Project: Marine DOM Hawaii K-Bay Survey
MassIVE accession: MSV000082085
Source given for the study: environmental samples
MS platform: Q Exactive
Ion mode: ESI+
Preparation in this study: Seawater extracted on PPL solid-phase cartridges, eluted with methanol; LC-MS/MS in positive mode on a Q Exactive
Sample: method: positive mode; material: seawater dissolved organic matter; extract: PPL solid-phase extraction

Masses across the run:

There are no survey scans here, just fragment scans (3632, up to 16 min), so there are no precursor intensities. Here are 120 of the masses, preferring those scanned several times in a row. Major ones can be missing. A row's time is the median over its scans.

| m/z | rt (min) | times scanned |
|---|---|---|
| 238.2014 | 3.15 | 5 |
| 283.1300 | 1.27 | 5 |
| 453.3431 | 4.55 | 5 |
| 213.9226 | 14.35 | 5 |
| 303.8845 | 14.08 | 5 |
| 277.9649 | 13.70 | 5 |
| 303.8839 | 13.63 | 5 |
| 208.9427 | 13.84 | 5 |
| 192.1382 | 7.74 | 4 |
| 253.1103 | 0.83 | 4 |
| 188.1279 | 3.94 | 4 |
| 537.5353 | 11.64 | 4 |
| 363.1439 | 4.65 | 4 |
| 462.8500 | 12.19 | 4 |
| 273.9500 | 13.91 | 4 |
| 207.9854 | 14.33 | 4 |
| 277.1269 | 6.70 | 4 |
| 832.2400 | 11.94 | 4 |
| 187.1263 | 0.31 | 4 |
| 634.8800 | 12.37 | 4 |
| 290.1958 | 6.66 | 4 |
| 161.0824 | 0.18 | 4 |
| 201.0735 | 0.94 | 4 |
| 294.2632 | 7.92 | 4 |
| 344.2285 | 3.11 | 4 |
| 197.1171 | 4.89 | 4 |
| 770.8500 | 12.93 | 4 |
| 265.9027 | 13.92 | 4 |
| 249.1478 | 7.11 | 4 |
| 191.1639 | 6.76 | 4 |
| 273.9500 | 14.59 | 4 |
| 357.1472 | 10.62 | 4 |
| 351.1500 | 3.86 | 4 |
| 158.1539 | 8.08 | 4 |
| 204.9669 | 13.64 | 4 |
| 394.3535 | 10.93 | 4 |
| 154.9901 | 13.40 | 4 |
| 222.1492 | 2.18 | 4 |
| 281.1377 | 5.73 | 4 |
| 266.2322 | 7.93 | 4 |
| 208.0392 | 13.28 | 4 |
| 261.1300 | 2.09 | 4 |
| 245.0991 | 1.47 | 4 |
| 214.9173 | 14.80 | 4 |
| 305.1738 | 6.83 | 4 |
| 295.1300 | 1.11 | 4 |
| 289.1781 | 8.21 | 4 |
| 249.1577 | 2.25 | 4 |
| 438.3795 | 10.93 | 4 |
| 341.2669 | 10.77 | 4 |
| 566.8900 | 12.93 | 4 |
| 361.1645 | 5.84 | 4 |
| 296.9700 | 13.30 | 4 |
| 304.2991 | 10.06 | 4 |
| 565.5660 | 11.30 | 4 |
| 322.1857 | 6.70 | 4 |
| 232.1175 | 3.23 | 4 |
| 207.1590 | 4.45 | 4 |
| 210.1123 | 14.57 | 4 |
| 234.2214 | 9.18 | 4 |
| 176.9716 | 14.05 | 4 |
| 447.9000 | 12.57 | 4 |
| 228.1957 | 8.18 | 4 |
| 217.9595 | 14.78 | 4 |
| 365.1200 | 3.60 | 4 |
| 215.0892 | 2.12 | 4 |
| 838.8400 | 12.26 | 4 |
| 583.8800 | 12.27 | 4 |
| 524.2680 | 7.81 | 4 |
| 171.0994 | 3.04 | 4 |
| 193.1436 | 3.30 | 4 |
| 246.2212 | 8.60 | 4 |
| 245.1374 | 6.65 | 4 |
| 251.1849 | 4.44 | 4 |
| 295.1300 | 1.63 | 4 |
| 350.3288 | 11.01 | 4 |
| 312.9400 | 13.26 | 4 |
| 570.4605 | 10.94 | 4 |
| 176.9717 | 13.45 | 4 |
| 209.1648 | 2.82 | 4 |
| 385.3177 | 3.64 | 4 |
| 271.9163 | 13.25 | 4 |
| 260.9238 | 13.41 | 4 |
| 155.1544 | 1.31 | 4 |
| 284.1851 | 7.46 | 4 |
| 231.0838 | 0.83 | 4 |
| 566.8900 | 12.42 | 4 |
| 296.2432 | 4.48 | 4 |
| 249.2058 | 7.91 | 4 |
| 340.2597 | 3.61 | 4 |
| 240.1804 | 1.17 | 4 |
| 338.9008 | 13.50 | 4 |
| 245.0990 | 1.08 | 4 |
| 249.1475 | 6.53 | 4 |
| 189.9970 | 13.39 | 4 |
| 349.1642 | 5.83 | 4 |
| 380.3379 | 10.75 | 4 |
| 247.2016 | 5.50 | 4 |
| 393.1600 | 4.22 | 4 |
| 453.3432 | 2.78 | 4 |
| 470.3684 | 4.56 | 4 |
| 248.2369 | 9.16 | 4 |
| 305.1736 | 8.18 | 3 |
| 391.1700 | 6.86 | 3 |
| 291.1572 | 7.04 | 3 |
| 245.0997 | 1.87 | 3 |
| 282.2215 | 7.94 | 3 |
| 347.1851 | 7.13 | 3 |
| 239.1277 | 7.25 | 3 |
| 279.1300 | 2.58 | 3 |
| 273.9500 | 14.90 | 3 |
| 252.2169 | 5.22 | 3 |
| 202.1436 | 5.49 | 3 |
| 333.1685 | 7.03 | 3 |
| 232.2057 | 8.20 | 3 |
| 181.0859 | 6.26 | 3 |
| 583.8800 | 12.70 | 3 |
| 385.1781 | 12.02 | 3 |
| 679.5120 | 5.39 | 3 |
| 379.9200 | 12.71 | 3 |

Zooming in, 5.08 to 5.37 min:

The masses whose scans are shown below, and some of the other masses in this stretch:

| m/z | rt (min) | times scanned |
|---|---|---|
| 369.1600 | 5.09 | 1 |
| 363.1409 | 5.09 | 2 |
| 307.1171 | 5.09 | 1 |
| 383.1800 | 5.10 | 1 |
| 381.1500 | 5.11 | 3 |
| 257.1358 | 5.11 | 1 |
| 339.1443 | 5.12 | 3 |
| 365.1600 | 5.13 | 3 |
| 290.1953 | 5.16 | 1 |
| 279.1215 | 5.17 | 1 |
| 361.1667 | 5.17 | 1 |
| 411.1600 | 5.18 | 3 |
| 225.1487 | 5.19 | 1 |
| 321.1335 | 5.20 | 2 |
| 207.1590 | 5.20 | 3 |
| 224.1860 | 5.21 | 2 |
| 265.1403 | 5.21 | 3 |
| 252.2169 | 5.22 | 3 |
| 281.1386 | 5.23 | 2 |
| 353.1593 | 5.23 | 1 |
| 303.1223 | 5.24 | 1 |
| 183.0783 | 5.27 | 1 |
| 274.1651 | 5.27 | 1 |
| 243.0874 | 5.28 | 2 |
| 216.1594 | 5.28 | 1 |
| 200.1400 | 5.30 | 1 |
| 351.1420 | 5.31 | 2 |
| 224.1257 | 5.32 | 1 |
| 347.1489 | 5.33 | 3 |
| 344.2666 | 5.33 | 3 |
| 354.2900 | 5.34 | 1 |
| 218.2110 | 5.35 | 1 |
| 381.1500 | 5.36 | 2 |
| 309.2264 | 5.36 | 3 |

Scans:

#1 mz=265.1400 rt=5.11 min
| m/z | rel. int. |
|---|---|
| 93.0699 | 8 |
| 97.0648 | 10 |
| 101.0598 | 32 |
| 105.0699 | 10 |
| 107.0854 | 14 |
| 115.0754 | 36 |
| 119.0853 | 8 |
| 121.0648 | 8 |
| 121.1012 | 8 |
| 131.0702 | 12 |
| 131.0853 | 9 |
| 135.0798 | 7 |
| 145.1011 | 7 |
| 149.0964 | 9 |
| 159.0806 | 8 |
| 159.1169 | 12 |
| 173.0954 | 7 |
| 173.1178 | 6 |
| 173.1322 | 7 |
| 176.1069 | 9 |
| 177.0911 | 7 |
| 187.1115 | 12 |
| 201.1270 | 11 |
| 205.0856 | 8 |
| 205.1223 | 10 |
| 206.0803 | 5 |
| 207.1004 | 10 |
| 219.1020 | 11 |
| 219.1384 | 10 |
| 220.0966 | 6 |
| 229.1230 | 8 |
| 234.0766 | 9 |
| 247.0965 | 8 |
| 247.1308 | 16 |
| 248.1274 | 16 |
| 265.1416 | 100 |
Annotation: Losses from the precursor: H2O to 247.1308. Small ions: 121.1012 C9H13+, 107.0854 C8H11+, 93.0699 C7H9+.

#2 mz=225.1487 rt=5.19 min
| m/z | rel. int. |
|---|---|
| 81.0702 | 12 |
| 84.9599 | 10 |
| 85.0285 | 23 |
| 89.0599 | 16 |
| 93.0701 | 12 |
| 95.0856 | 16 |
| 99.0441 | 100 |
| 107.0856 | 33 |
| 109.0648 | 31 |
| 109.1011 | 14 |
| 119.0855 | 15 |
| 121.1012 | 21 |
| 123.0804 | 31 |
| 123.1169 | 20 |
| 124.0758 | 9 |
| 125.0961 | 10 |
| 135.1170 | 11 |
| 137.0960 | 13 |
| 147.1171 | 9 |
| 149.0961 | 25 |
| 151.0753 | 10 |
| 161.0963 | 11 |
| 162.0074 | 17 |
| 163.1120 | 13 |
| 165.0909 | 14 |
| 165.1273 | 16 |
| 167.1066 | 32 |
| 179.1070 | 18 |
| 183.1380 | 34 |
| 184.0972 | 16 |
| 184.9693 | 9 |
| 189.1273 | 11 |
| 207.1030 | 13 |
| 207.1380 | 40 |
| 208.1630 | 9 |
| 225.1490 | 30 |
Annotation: Ion formula C13H21O3+; adduct and structure open.

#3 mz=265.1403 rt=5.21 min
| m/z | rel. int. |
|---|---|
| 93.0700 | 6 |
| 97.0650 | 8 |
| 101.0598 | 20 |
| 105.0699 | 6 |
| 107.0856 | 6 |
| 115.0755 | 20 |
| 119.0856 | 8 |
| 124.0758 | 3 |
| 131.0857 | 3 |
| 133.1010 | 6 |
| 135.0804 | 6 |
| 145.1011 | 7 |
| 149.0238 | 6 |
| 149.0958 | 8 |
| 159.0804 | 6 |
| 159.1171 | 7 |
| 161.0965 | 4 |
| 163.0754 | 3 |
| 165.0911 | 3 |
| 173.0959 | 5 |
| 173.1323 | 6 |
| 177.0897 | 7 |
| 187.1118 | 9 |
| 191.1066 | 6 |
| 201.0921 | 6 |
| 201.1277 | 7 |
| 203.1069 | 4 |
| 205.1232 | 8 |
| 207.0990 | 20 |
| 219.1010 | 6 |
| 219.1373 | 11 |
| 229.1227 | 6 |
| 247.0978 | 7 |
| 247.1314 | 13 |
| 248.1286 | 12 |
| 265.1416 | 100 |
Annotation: Ranked ion formulas (unconfirmed): C13H22NaO4+, score 0.19. Losses from the precursor: H2O to 247.1314. Small ions: 107.0856 C8H11+, 93.0700 C7H9+.

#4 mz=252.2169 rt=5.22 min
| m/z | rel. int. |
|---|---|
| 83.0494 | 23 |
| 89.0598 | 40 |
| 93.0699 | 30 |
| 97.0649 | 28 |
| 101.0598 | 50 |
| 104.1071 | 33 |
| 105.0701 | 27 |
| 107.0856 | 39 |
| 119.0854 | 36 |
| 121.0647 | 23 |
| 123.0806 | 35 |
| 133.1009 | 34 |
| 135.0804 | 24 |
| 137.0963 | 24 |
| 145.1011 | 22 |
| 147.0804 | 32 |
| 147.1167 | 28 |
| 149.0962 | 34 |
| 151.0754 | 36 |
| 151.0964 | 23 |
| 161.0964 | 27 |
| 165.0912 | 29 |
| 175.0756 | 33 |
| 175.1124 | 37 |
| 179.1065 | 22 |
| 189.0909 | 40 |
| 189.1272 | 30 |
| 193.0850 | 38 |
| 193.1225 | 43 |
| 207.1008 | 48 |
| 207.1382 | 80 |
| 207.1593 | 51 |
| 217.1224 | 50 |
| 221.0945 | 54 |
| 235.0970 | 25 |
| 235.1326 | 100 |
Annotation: Losses from the precursor: C2H7N to 207.1593. Small ions: 104.1071 C5H14NO+. Commonly read as 104.1071 (choline), though other structures fit.

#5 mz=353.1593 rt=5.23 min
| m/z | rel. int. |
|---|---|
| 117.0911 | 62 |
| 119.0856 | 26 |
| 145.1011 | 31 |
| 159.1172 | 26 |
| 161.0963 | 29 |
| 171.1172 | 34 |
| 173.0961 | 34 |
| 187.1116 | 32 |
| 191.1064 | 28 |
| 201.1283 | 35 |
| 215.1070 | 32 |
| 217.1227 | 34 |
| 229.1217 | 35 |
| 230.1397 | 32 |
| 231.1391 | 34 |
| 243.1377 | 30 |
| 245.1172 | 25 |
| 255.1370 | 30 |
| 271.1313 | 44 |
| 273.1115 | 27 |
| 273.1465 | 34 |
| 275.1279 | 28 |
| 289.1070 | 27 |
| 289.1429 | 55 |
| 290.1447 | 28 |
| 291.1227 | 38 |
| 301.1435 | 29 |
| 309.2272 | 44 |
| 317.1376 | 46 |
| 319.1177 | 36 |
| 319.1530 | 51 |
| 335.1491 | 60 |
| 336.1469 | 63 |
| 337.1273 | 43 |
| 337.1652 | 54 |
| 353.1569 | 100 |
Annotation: Ion formula C18H25O7+; adduct and structure open. This ion alone may not settle the call.

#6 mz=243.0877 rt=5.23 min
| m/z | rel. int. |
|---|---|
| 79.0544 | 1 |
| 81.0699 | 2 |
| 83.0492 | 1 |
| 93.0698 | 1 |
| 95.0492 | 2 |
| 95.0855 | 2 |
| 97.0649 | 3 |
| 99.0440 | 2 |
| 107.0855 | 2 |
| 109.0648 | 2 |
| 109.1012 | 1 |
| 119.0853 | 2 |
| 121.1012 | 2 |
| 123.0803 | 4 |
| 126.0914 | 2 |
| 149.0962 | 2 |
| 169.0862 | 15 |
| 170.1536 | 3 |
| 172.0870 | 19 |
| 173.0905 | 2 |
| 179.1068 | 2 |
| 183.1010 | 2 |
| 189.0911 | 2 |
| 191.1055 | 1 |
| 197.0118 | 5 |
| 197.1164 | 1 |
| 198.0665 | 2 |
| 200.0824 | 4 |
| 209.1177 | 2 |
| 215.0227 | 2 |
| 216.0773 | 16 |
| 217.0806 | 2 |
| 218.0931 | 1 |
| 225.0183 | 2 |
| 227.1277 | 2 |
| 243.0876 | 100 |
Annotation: [M+H]+ of C12H10N4O2; best candidate, uncertain: lumichrome, Cc1cc2nc3[nH]c(=O)[nH]c(=O)c3nc2cc1C.

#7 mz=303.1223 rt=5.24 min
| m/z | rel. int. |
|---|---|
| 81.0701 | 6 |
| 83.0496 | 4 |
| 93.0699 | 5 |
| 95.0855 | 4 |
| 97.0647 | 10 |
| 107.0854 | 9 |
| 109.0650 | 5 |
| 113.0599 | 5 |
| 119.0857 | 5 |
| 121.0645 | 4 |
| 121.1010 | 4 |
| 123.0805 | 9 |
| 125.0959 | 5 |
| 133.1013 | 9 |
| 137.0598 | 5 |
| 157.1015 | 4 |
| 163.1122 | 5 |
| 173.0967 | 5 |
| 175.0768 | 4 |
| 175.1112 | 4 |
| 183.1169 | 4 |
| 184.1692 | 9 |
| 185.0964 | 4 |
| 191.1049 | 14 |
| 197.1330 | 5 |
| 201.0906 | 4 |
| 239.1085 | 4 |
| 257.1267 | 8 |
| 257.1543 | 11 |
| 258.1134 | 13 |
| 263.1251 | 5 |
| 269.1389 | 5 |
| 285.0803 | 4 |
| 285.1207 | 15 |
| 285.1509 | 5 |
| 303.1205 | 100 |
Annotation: Tentative composition C15H20NaO5+. This spectrum alone may not be enough to confirm it.

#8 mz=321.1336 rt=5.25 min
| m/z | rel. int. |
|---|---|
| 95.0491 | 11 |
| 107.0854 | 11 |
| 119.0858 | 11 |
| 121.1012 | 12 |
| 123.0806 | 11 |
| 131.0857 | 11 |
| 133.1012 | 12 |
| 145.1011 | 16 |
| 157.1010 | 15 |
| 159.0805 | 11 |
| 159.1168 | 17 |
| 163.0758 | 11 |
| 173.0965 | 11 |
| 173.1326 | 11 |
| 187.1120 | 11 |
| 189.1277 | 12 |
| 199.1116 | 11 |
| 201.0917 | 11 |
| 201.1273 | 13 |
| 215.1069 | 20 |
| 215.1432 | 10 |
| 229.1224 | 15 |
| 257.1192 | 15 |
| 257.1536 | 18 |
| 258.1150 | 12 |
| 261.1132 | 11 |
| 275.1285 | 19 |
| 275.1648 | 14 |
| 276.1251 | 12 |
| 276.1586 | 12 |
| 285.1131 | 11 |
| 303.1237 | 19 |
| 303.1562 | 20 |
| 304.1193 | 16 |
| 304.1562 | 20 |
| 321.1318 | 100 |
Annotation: Tentative composition C17H21O6+.

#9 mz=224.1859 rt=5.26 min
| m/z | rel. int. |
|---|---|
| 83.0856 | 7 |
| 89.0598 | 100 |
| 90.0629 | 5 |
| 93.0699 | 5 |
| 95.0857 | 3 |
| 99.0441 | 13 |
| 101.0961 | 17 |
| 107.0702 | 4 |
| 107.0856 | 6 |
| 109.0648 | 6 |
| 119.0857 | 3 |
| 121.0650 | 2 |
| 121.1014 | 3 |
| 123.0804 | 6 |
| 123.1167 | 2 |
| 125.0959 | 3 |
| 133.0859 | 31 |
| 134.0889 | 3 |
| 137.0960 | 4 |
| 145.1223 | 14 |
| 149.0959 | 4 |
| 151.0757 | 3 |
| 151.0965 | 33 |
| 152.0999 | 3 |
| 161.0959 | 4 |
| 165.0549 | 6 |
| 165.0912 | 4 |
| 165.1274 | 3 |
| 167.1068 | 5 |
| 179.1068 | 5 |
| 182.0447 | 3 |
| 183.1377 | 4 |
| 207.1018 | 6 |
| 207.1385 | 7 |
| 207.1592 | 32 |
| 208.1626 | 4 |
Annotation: Likely Triethylene glycol monobutyl ether, CCCCOCCOCCOCCO (C10H22O4, [M+NH4]+).
Ranked candidates for C10H22O4 [M+NH4]+: Triethylene glycol monobutyl ether, CCCCOCCOCCOCCO 86%; other 14%

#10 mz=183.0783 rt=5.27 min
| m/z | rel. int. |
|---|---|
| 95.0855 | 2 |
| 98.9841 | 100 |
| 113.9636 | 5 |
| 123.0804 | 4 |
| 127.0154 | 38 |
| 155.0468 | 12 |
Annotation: Best structure, with high confidence: Triethyl phosphate, CCOP(=O)(OCC)OCC (C6H15O4P, [M+H]+).
Ranked candidates for C6H15O4P [M+H]+: Triethyl phosphate, CCOP(=O)(OCC)OCC 98%; other 2%

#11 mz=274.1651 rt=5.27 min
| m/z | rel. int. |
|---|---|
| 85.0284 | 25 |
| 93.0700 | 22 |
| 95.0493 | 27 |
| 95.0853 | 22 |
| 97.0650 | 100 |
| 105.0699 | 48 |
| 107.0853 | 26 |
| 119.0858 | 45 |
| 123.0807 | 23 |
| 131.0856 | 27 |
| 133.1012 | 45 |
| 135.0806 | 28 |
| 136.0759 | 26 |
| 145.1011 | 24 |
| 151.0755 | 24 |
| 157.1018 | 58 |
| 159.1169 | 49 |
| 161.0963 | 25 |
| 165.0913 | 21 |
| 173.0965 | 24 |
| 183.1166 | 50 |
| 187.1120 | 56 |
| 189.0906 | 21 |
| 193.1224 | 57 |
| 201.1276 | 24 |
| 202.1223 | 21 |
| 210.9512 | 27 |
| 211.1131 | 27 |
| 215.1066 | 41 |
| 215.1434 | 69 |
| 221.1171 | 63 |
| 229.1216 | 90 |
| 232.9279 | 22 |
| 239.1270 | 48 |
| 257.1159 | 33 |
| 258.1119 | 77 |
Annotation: Losses from the precursor: H2O + NH3 to 239.1270. Small ions: 107.0853 C8H11+, 95.0853 C7H11+, 93.0700 C7H9+, 85.0284 C4H5O2+.

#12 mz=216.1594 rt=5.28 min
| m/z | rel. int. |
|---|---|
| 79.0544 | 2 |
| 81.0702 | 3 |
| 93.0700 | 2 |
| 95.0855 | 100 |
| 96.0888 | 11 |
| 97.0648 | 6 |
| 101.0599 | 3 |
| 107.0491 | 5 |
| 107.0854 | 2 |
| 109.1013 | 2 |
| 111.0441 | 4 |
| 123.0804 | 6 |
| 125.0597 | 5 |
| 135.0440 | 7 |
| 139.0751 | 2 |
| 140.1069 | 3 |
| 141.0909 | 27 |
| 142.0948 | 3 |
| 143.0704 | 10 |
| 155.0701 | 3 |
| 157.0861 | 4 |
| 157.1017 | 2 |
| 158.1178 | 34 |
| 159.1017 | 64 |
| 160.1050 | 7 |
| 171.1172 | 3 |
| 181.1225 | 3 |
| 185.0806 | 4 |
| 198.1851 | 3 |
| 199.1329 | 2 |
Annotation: Ion formula C11H22NO3+; adduct and structure open.

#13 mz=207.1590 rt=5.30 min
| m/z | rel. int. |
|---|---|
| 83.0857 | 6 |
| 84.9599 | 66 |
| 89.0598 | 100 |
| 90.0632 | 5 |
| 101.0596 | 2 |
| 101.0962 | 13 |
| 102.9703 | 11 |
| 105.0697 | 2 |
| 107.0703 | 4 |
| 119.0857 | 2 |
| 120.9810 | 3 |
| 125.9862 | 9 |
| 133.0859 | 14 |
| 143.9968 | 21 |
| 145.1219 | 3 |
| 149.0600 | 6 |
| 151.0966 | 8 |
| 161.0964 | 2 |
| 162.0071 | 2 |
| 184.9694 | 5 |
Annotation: Comes out with scan 9, and together they fit one molecule, C10H22O4, as [M+NH4]+ there and [M+H]+ here. Likely Triethylene glycol monobutyl ether, CCCCOCCOCCOCCO (C10H22O4, [M+H]+). Likely class: Organooxygen compounds.
Ranked candidates for C10H22O4 [M+H]+: Triethylene glycol monobutyl ether, CCCCOCCOCCOCCO 83%; other 17%

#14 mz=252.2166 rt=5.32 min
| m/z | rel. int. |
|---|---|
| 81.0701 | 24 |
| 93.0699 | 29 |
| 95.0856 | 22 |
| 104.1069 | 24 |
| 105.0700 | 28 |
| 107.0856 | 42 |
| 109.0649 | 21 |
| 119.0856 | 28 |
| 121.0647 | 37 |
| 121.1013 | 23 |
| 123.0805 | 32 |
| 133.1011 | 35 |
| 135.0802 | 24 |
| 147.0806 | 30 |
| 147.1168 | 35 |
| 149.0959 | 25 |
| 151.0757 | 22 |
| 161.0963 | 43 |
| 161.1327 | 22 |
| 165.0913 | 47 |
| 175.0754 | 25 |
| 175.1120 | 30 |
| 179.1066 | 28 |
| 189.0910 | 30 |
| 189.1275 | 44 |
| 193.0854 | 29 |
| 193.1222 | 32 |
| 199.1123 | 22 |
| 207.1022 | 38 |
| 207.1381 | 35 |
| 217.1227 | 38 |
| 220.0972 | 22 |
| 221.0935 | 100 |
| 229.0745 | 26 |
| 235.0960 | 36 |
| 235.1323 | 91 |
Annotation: Small ions: 104.1069 C5H14NO+. Commonly read as 104.1069 (choline), though other structures fit.

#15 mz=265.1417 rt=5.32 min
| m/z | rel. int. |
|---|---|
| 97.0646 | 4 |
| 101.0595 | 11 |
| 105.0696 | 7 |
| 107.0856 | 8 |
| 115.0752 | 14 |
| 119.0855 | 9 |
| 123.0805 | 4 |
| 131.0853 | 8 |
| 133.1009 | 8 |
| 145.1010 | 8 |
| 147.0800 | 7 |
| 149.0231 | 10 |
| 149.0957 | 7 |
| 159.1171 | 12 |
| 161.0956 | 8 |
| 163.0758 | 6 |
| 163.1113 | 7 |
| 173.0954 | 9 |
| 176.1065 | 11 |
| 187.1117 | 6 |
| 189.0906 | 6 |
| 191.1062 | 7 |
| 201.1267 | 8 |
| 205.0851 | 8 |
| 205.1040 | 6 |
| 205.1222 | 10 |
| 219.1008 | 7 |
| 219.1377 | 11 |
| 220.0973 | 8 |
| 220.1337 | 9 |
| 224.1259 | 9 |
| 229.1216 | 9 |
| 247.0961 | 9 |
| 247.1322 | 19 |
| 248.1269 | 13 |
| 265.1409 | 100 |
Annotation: Losses from the precursor: H2O to 247.1322, 2 H2O to 229.1216, CH2O2 to 219.1377, C2H4O2 to 205.1222. Small ions: 145.1010 C11H13+, 133.1009 C10H13+, 131.0853 C10H11+, 119.0855 C9H11+, 107.0856 C8H11+.

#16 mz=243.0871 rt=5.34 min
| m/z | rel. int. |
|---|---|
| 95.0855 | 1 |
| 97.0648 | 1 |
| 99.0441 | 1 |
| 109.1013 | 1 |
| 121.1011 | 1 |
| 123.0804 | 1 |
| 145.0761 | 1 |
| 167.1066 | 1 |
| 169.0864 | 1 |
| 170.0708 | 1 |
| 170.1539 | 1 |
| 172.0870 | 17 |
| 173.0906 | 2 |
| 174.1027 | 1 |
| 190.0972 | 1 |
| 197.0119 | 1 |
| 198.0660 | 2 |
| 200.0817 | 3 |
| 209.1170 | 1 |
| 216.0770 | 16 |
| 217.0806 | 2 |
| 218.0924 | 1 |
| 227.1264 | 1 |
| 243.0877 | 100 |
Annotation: [M+H]+ of lumichrome (C12H10N4O2); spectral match. Cc1cc2nc3[nH]c(=O)[nH]c(=O)c3nc2cc1C

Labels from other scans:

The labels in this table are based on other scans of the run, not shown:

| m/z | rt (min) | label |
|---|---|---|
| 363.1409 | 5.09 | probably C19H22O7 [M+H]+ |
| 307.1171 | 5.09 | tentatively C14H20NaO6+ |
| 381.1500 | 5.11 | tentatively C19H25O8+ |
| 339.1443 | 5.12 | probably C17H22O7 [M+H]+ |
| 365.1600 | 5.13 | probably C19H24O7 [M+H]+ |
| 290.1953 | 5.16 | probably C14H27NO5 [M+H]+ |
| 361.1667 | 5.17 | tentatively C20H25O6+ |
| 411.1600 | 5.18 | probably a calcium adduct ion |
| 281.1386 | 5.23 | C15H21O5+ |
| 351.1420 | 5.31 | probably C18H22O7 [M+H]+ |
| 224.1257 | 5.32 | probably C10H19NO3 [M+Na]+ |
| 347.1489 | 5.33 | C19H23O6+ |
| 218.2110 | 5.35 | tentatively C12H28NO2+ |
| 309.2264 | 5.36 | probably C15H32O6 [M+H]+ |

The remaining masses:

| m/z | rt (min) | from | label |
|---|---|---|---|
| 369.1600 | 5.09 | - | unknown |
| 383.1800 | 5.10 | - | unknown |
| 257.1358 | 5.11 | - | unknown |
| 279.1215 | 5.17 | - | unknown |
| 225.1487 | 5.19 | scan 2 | C13H21O3+ |
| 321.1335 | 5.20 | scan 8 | tentatively C17H21O6+ |
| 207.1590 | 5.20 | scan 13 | likely Triethylene glycol monobutyl ether, C10H22O4 [M+H]+, usually a lab contaminant |
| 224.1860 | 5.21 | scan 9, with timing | probably [M+NH4]+ of the molecule that gives 207.1590 (likely Triethylene glycol monobutyl ether), usually a lab contaminant |
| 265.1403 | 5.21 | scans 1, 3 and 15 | unknown |
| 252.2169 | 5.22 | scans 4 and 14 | unknown |
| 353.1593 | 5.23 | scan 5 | probably C18H25O7+ |
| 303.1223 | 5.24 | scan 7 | tentatively C15H20NaO5+ |
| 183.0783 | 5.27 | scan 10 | Triethyl phosphate, C6H15O4P [M+H]+, usually a lab contaminant |
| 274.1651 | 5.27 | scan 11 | unknown |
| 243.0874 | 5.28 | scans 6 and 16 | putatively lumichrome, C12H10N4O2 [M+H]+ |
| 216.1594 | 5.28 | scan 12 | C11H22NO3+ |
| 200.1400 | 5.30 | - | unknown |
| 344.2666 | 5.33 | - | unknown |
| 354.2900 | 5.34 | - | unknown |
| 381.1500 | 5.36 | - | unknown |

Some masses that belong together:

- At 5.20 min, 2 masses probably come from one molecule, likely Triethylene glycol monobutyl ether (C10H22O4), usually a lab contaminant: 207.1590 [M+H]+ and 224.1860 [M+NH4]+.